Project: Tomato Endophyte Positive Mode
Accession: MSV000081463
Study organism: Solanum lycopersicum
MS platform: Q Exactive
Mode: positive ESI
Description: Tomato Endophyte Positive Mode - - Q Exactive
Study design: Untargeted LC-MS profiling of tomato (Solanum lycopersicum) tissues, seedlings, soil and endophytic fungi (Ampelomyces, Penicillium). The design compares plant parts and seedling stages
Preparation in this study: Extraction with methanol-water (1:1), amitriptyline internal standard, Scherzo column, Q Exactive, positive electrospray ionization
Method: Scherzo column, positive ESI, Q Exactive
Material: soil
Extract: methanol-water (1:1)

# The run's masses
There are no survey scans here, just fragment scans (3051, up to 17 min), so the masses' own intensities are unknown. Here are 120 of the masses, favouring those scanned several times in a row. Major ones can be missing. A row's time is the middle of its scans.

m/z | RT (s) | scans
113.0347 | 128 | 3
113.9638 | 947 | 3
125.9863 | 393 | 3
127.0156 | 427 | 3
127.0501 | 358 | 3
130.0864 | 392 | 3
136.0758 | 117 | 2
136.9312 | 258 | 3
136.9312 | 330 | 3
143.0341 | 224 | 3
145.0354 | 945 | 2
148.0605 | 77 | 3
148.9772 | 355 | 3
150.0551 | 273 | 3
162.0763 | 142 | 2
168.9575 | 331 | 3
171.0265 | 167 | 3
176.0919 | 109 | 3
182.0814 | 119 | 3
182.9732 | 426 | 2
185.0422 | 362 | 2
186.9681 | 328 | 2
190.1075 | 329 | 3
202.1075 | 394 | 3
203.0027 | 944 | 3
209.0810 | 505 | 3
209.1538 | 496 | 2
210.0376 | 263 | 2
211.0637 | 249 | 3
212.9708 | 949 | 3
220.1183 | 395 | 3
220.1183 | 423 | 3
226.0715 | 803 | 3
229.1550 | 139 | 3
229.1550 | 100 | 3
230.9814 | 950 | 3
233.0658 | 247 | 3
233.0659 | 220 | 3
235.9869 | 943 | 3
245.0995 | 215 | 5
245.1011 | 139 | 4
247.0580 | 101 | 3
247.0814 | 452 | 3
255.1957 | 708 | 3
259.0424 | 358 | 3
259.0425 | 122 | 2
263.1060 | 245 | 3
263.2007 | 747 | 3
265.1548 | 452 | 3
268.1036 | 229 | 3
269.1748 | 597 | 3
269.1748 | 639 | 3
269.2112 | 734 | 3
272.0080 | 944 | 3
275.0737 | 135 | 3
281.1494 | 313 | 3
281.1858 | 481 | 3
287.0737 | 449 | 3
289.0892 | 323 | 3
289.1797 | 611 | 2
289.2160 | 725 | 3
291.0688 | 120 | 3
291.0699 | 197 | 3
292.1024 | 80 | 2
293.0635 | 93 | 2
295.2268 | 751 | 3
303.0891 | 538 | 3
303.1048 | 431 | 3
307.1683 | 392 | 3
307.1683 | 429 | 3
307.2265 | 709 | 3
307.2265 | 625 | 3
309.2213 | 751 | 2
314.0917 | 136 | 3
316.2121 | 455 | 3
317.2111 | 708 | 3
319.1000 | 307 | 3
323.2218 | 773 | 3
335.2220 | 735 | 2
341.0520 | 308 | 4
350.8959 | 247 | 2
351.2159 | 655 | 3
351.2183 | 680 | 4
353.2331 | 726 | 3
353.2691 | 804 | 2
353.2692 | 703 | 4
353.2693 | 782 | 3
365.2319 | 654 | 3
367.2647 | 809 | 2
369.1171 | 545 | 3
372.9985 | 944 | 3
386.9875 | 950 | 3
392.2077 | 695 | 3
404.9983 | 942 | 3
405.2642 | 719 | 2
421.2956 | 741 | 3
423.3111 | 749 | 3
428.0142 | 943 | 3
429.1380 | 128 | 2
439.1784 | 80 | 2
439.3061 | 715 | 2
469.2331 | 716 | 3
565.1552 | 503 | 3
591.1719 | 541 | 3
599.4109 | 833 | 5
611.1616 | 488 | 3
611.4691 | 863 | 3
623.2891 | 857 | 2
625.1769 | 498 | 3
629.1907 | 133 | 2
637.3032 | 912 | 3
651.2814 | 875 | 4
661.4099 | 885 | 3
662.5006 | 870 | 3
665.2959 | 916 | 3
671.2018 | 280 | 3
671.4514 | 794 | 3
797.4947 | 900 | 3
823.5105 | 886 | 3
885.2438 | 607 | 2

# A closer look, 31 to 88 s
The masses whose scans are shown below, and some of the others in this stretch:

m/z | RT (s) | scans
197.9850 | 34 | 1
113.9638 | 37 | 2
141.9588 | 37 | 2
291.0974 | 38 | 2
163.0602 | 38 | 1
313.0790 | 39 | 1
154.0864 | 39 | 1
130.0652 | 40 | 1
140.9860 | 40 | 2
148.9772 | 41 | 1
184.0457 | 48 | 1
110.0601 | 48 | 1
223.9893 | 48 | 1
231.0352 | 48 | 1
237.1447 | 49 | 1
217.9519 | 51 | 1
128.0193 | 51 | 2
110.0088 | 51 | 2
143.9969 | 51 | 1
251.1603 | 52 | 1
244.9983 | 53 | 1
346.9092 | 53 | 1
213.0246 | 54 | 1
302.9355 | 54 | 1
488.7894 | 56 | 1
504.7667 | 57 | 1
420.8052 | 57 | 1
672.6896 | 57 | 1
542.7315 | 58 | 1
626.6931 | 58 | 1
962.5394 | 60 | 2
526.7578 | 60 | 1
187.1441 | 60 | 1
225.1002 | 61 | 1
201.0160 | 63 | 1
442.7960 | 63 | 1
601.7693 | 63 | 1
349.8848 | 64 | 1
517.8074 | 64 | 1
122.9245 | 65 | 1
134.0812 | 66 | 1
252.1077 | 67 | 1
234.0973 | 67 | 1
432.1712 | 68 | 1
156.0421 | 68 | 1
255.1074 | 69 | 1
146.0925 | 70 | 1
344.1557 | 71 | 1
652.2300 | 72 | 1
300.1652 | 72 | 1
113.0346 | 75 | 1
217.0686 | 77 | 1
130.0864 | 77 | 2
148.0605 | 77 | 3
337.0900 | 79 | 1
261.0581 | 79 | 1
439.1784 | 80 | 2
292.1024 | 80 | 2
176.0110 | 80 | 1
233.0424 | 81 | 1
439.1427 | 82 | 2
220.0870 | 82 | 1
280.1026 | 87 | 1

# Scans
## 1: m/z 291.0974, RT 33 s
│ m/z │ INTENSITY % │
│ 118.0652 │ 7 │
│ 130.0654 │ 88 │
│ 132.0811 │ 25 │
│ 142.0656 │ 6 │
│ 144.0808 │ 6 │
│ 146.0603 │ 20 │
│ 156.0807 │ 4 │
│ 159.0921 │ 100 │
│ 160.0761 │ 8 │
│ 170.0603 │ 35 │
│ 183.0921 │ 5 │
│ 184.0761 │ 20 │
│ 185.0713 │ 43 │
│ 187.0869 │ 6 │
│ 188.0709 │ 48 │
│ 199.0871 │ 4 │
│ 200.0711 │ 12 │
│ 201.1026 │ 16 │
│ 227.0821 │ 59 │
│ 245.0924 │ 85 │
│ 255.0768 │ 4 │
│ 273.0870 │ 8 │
[M+H]+ of C14H14N2O5: Malonyltryptophan, O=C(O)CC(=O)NC(Cc1c[nH]c2ccccc12)C(=O)O, or an isomer much like it. Confidence 0.94. Likely class: Carboxylic acids and derivatives.
Chance of each structure for C14H14N2O5 [M+H]+:
Malonyltryptophan, O=C(O)CC(=O)NC(Cc1c[nH]c2ccccc12)C(=O)O 0.34
something else 0.66
Assigned peaks:
118.0652 = C8H8N+
130.0654 = C9H8N+
132.0811 = C9H10N+
142.0656 = C10H8N+
144.0808 = C10H10N+
146.0603 = C9H8NO+
159.0921 = C10H11N2+
160.0761 = C10H10NO+
170.0603 = C11H8NO+
183.0921 = C12H11N2+
184.0761 = C12H10NO+
185.0713 = C11H9N2O+
187.0869 = C11H11N2O+
188.0709 = C11H10NO2+
200.0711 = C12H10NO2+ (C2H5NO3 lost)
201.1026 = C12H13N2O+ (C2H2O4 lost)
227.0821 = C13H11N2O2+ (CH2O2 + H2O lost)
245.0924 = C13H13N2O3+ (CH2O2 lost)
255.0768 = C14H11N2O3+ (2 H2O lost)
273.0870 = C14H13N2O4+ (H2O lost)

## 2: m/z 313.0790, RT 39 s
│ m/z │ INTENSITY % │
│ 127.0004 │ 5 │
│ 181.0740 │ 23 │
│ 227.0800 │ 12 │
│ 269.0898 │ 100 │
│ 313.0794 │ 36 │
[M+Na]+ of C14H14N2O5; probably Malonyltryptophan, O=C(O)CC(=O)NC(Cc1c[nH]c2ccccc12)C(=O)O or a near isomer. Confidence 0.79.
Chance of each structure for C14H14N2O5 [M+Na]+:
Malonyltryptophan, O=C(O)CC(=O)NC(Cc1c[nH]c2ccccc12)C(=O)O 0.31
something else 0.69
Assigned peaks:
127.0004 = C3H4NaO4+
181.0740 = C10H10N2Na+
227.0800 = C11H12N2NaO2+ (C3H2O3 lost)
269.0898 = C13H14N2NaO3+ (CO2 lost)
313.0794 = C14H14N2NaO5+ precursor

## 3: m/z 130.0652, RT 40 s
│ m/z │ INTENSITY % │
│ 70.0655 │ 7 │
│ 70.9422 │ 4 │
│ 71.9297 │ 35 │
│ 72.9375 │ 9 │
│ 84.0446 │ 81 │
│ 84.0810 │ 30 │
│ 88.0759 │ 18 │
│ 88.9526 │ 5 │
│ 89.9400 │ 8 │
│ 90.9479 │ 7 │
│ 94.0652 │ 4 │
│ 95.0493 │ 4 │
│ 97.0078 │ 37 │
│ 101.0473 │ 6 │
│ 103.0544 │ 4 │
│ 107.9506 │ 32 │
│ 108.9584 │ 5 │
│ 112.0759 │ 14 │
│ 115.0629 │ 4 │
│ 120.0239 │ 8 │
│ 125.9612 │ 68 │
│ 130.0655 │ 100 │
Tentative composition C9H8N+. May be an in-source fragment. Much of the strong signal is not assigned to this ion.

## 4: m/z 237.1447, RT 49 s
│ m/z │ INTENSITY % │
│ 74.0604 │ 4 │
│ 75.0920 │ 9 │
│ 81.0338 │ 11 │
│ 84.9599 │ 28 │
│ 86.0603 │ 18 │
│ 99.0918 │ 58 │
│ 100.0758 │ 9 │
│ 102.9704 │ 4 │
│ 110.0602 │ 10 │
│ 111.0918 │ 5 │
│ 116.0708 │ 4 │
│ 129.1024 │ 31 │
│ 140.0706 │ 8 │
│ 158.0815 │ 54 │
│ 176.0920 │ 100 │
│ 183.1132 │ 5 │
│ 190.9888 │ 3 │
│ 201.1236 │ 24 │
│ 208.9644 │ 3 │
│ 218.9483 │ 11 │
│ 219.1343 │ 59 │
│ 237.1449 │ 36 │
C9H21N2O5+; most likely C9H20N2O5 as [M+H]+. No structure assigned. Confidence 0.99. Likely class: Organooxygen compounds.
Assigned peaks:
74.0604 = C3H8NO+
75.0920 = C3H11N2+
81.0338 = C5H5O+
86.0603 = C4H8NO+
99.0918 = C5H11N2+
100.0758 = C5H10NO+
110.0602 = C6H8NO+
111.0918 = C6H11N2+
129.1024 = C6H13N2O+
140.0706 = C7H10NO2+
158.0815 = C7H12NO3+
176.0920 = C7H14NO4+ (C2H7NO lost)
183.1132 = C9H15N2O2+ (3 H2O lost)
201.1236 = C9H17N2O3+ (2 H2O lost)
219.1343 = C9H19N2O4+ (H2O lost)
237.1449 = C9H21N2O5+ precursor

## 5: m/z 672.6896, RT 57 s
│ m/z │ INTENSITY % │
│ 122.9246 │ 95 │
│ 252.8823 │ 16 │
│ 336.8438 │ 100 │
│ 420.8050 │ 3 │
Reads as inorganic or metal-containing ion. Confidence 0.80.

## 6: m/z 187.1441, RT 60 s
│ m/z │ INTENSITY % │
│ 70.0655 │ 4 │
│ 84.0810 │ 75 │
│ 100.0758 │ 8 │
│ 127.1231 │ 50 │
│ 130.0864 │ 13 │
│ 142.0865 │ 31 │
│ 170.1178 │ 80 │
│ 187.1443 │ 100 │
C9H19N2O2+; most likely C9H18N2O2 as [M+H]+. No structure assigned. Confidence 0.96.
Chance of each structure for C9H18N2O2 [M+H]+:
2-[1-(3-aminopropyl)pyrrolidin-2-yl]acetic acid, NCCCN1CCCC1CC(=O)O 0.44
something else 0.56
Assigned peaks:
70.0655 = C4H8N+
84.0810 = C5H10N+
100.0758 = C5H10NO+ (C4H9NO lost)
127.1231 = C7H15N2+ (C2H4O2 lost)
130.0864 = C6H12NO2+ (C3H7N lost)
142.0865 = C7H12NO2+ (C2H7N lost)
170.1178 = C9H16NO2+ (NH3 lost)
187.1443 = C9H19N2O2+ precursor

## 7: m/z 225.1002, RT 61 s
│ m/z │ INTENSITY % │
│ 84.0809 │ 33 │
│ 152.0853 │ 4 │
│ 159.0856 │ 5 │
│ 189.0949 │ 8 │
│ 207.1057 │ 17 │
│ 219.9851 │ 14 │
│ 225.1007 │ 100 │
Comes out with scan 6, and together they fit one molecule, C9H18N2O2, as [M+H]+ there and [M+K]+ here. The ion is then C9H18KN2O2+.

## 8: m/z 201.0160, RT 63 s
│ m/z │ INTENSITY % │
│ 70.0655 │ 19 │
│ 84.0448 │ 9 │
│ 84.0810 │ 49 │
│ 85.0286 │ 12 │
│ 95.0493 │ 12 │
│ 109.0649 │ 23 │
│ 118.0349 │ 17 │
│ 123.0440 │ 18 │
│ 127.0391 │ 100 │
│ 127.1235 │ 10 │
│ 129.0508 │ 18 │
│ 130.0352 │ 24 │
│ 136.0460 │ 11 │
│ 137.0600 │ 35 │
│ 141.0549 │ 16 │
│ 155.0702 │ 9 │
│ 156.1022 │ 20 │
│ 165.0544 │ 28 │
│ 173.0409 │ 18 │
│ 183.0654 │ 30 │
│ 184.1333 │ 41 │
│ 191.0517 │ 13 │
By mass alone: 84.0448 C4H6NO+.

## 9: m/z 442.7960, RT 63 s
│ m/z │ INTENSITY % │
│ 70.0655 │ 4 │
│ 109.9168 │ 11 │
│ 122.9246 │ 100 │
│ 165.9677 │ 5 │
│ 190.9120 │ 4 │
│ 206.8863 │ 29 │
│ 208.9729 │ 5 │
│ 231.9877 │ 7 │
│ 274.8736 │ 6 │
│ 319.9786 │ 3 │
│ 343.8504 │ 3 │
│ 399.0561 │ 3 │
Reads as inorganic or metal-containing ion. Confidence 0.80.

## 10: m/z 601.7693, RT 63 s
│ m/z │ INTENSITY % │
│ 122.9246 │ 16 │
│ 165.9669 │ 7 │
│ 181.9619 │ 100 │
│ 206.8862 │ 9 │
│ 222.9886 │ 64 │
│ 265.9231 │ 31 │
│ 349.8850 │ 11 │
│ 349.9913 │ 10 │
Reads as inorganic or metal-containing ion. Confidence 0.80.

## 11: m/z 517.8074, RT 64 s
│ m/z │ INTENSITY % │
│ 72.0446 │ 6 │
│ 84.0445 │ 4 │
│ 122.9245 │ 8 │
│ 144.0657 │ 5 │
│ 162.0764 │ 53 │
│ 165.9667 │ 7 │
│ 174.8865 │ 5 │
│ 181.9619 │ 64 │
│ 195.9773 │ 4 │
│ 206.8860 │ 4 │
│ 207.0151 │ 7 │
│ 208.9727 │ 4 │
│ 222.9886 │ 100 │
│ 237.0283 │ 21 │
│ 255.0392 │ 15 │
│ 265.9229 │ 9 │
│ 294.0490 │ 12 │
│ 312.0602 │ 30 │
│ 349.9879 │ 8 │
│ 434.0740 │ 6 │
By mass alone: 162.0764 C6H12NO4+, 72.0446 C3H6NO+.

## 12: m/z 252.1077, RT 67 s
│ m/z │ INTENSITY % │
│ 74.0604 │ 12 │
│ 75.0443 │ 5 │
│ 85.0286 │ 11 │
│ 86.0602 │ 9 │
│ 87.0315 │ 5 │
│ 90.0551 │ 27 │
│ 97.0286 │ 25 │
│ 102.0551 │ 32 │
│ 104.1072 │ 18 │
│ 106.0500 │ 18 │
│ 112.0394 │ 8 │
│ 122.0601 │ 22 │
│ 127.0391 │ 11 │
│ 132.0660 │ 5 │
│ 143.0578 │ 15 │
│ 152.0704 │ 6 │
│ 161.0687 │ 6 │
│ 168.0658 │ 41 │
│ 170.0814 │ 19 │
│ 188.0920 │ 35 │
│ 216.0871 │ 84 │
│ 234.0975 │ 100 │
C9H18NO7+; most likely C9H17NO7 as [M+H]+. No structure assigned. Confidence 0.98. Likely class: Carboxylic acids and derivatives.
Chance of each structure for C9H17NO7 [M+H]+:
N-(1-Deoxy-1-fructosyl)alanine, CC(NCC1(O)OC(CO)C(O)C1O)C(=O)O 0.17
N-(1-deoxy-fructopyranos-1-yl)-alanine betaine, CC(NCC1(O)OCC(O)C(O)C1O)C(=O)O 0.11
CC(NCC(=O)C(O)C(O)C(O)CO)C(=O)O 0.06
CC(NC(C=O)C(O)C(O)C(O)CO)C(=O)O 0.04
CC(NC1(CO)OCC(O)C(O)C1O)C(=O)O 0.04
something else 0.58
Assigned peaks:
74.0604 = C3H8NO+
75.0443 = C3H7O2+
85.0286 = C4H5O2+
86.0602 = C4H8NO+
90.0551 = C3H8NO2+
97.0286 = C5H5O2+
102.0551 = C4H8NO2+
104.1072 = C5H14NO+
106.0500 = C3H8NO3+
112.0394 = C5H6NO2+
122.0601 = C7H8NO+
127.0391 = C6H7O3+
132.0660 = C5H10NO3+
152.0704 = C8H10NO2+
168.0658 = C8H10NO3+
170.0814 = C8H12NO3+
188.0920 = C8H14NO4+ (CH2O2 + H2O lost)
216.0871 = C9H14NO5+ (2 H2O lost)
234.0975 = C9H16NO6+ (H2O lost)

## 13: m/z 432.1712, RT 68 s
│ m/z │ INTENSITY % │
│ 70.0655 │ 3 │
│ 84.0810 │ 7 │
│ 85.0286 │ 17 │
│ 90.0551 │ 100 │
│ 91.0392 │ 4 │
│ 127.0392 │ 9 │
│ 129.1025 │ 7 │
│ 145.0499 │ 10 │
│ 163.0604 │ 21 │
Tentative composition C15H30NO13+. Confidence 0.58.
Assigned peaks:
85.0286 = C4H5O2+
127.0392 = C6H7O3+
145.0499 = C6H9O4+
163.0604 = C6H11O5+

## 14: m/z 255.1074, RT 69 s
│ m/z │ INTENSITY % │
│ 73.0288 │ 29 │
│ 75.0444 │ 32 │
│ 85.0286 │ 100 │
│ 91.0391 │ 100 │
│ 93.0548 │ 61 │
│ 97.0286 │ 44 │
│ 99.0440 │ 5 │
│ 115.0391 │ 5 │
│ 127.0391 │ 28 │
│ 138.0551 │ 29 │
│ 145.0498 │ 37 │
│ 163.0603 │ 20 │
Composition C9H19O8+; not identified further. Confidence 1.00.
Assigned peaks:
73.0288 = C3H5O2+
75.0444 = C3H7O2+
85.0286 = C4H5O2+
91.0391 = C3H7O3+
93.0548 = C3H9O3+
97.0286 = C5H5O2+
99.0440 = C5H7O2+
115.0391 = C5H7O3+
127.0391 = C6H7O3+
145.0498 = C6H9O4+
163.0603 = C6H11O5+ (C3H8O3 lost)

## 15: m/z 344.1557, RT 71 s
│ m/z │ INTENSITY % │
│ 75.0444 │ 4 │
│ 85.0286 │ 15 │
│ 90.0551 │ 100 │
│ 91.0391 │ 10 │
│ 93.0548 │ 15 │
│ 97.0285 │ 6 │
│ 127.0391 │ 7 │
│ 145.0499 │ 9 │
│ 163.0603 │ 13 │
Level 4: C12H26NO10+.
Assigned peaks:
85.0286 = C4H5O2+
91.0391 = C3H7O3+
93.0548 = C3H9O3+
97.0285 = C5H5O2+
127.0391 = C6H7O3+
145.0499 = C6H9O4+
163.0603 = C6H11O5+

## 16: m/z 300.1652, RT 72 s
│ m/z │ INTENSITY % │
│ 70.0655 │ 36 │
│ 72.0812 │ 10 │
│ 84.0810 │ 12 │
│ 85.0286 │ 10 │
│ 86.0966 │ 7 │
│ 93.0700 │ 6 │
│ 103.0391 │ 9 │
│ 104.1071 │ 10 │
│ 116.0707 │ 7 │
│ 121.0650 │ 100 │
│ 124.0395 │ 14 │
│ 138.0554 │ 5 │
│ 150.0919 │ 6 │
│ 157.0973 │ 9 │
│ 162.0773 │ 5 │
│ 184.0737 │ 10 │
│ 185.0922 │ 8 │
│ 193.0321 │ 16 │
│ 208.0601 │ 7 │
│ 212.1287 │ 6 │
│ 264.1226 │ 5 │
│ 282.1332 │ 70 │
By mass alone: 157.0973 C7H13N2O2+, 150.0919 C9H12NO+, 104.1071 C5H14NO+, 93.0700 C7H9+, 86.0966 C5H12N+, 85.0286 C4H5O2+, 84.0810 C5H10N+, 72.0812 C4H10N+, 70.0655 C4H8N+.

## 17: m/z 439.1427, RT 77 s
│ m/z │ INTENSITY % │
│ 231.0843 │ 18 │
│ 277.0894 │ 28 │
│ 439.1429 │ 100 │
C15H28NaO13+; most likely C15H28O13 as [M+Na]+. No structure assigned. Confidence 0.73.
Chance of each structure for C15H28O13 [M+Na]+:
OCC(O)COC1OC(CO)C(OC2OC(CO)C(O)C(O)C2O)C(O)C1O 0.28
OCC(O)COC1OC(C(O)CO)C(O)C1OC1OC(CO)C(O)C(O)C1O 0.09
OCC(O)COC1OC(COC2OC(CO)C(O)C(O)C2O)C(O)C(O)C1O 0.08
OCC(O)COC1OC(CO)C(O)C(O)C1OC1OC(CO)C(O)C(O)C1O 0.05
something else 0.50
Assigned peaks:
231.0843 = C8H16NaO6+
277.0894 = C9H18NaO8+
439.1429 = C15H28NaO13+ precursor

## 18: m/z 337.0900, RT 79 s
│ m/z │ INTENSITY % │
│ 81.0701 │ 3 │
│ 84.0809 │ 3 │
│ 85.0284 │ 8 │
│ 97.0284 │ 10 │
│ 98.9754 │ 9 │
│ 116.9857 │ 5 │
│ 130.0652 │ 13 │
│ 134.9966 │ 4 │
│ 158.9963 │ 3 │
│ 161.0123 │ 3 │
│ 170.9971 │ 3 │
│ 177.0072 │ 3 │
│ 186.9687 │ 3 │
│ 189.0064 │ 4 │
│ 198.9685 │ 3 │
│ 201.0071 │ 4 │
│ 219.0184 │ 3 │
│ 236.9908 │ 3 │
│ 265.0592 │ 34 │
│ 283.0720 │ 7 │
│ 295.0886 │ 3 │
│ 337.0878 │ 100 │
By mass alone: 130.0652 C9H8N+, 97.0284 C5H5O2+, 85.0284 C4H5O2+, 84.0809 C5H10N+, 81.0701 C6H9+.

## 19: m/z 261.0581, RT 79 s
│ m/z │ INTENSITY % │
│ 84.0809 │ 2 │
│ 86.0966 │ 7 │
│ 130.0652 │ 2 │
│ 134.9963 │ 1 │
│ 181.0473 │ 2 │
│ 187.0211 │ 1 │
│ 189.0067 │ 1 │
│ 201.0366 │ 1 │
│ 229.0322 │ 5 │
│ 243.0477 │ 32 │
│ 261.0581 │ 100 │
Precursor loses H2O to 243.0477, CH4O to 229.0322.

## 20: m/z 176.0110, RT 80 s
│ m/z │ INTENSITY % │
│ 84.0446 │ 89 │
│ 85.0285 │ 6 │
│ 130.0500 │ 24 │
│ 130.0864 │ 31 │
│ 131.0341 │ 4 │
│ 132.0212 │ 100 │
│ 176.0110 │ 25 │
Tentative composition C7H7KNO2+. Another ion of the same compound would help confirm this. Confidence 0.83.
Assigned peaks:
84.0446 = C4H6NO+ (C3HKO lost)
85.0285 = C4H5O2+ (C3H2KN lost)
132.0212 = C6H7KN+ (CO2 lost)
176.0110 = C7H7KNO2+ precursor

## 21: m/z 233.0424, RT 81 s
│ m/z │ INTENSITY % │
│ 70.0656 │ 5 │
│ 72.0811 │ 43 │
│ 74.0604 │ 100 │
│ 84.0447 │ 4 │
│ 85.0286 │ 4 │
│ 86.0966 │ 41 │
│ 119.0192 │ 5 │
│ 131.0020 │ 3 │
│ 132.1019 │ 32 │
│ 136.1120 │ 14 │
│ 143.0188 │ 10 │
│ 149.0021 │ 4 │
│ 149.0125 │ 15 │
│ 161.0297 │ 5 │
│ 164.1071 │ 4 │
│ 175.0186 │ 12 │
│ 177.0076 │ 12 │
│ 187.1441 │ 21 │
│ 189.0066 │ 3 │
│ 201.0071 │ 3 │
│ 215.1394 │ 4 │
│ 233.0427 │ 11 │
By mass alone: 74.0604 C3H8NO+, 72.0811 C4H10N+.

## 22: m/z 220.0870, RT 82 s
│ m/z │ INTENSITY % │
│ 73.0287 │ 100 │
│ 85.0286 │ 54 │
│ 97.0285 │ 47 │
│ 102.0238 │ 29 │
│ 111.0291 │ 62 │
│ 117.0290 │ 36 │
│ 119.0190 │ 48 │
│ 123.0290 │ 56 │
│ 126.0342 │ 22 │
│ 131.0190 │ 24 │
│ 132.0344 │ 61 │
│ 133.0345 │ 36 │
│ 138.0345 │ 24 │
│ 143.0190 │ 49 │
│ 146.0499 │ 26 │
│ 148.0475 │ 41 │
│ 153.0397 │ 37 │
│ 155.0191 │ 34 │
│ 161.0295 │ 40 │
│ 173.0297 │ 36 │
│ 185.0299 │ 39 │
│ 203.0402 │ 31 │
By mass alone: 73.0287 C3H5O2+.

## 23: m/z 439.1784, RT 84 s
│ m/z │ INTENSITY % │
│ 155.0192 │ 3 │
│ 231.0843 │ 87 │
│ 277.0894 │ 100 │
Formula candidates: C16H32NaO12+, score 0.43.

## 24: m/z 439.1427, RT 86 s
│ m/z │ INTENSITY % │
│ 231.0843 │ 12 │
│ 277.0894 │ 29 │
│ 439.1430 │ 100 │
C15H28NaO13+; most likely C15H28O13 as [M+Na]+. No structure assigned. Confidence 0.78.
Assigned peaks:
231.0843 = C8H16NaO6+
277.0894 = C9H18NaO8+
439.1430 = C15H28NaO13+ precursor

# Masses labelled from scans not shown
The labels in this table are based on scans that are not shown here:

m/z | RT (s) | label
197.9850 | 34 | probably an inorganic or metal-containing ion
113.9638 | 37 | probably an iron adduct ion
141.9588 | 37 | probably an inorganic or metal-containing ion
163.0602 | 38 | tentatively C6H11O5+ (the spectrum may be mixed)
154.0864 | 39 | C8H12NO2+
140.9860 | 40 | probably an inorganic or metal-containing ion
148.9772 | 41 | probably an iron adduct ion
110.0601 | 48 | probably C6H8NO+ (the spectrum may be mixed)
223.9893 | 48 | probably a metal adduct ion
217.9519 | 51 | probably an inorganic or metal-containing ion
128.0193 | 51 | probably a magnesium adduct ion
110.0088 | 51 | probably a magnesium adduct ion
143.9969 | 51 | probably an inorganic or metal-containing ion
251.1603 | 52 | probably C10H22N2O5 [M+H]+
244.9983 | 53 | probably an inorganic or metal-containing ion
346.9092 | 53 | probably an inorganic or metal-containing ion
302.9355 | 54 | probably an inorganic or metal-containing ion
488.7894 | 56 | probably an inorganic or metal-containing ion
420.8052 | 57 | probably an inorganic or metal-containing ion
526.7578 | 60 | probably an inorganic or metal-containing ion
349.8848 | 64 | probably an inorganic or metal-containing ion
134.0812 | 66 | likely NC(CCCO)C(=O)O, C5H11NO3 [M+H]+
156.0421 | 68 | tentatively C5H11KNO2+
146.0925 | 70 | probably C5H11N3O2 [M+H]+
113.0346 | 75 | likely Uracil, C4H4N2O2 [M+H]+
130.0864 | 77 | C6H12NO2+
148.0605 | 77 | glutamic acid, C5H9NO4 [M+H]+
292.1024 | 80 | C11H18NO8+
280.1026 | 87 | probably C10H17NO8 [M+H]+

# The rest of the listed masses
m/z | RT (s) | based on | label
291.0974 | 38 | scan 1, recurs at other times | Malonyltryptophan or an isomer, C14H14N2O5 [M+H]+ (perhaps background, or a peak's tail)
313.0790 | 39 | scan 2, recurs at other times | likely Malonyltryptophan or an isomer, C14H14N2O5 [M+Na]+ (perhaps background, or a peak's tail)
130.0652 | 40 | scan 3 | tentatively C9H8N+ (the spectrum may be mixed)
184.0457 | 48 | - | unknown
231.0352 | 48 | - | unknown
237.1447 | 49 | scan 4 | probably C9H20N2O5 [M+H]+
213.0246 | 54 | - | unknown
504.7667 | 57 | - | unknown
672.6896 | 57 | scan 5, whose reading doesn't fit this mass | unknown
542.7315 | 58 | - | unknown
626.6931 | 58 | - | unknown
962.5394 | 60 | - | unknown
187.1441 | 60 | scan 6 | probably C9H18N2O2 [M+H]+
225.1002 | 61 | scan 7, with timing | probably [M+K]+ of the molecule that gives 187.1441 (C9H18N2O2)
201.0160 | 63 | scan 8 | unknown
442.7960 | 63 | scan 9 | probably an inorganic or metal-containing ion
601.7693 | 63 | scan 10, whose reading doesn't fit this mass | unknown
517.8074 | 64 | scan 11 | unknown
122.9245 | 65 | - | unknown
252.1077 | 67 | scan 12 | probably C9H17NO7 [M+H]+
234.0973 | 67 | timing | probably [M+H-H2O]+ of the molecule that gives 252.1077 (C9H17NO7)
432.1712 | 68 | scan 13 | tentatively C15H30NO13+
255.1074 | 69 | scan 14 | C9H19O8+
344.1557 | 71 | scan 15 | C12H26NO10+
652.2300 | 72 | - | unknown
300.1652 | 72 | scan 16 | unknown
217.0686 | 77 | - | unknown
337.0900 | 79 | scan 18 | unknown
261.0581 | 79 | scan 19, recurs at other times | unknown (perhaps background, or a peak's tail)
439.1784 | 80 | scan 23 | unknown
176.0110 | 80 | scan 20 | tentatively C7H7KNO2+
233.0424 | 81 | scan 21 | unknown
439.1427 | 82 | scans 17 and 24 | probably C15H28O13 [M+Na]+
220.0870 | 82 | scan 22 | unknown

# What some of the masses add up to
- At 60 s, 2 masses probably come from one molecule, C9H18N2O2: 187.1441 [M+H]+ and 225.1002 [M+K]+.
- At 67 s, 2 masses probably come from one molecule, C9H17NO7: 252.1077 [M+H]+ and 234.0973 [M+H-H2O]+.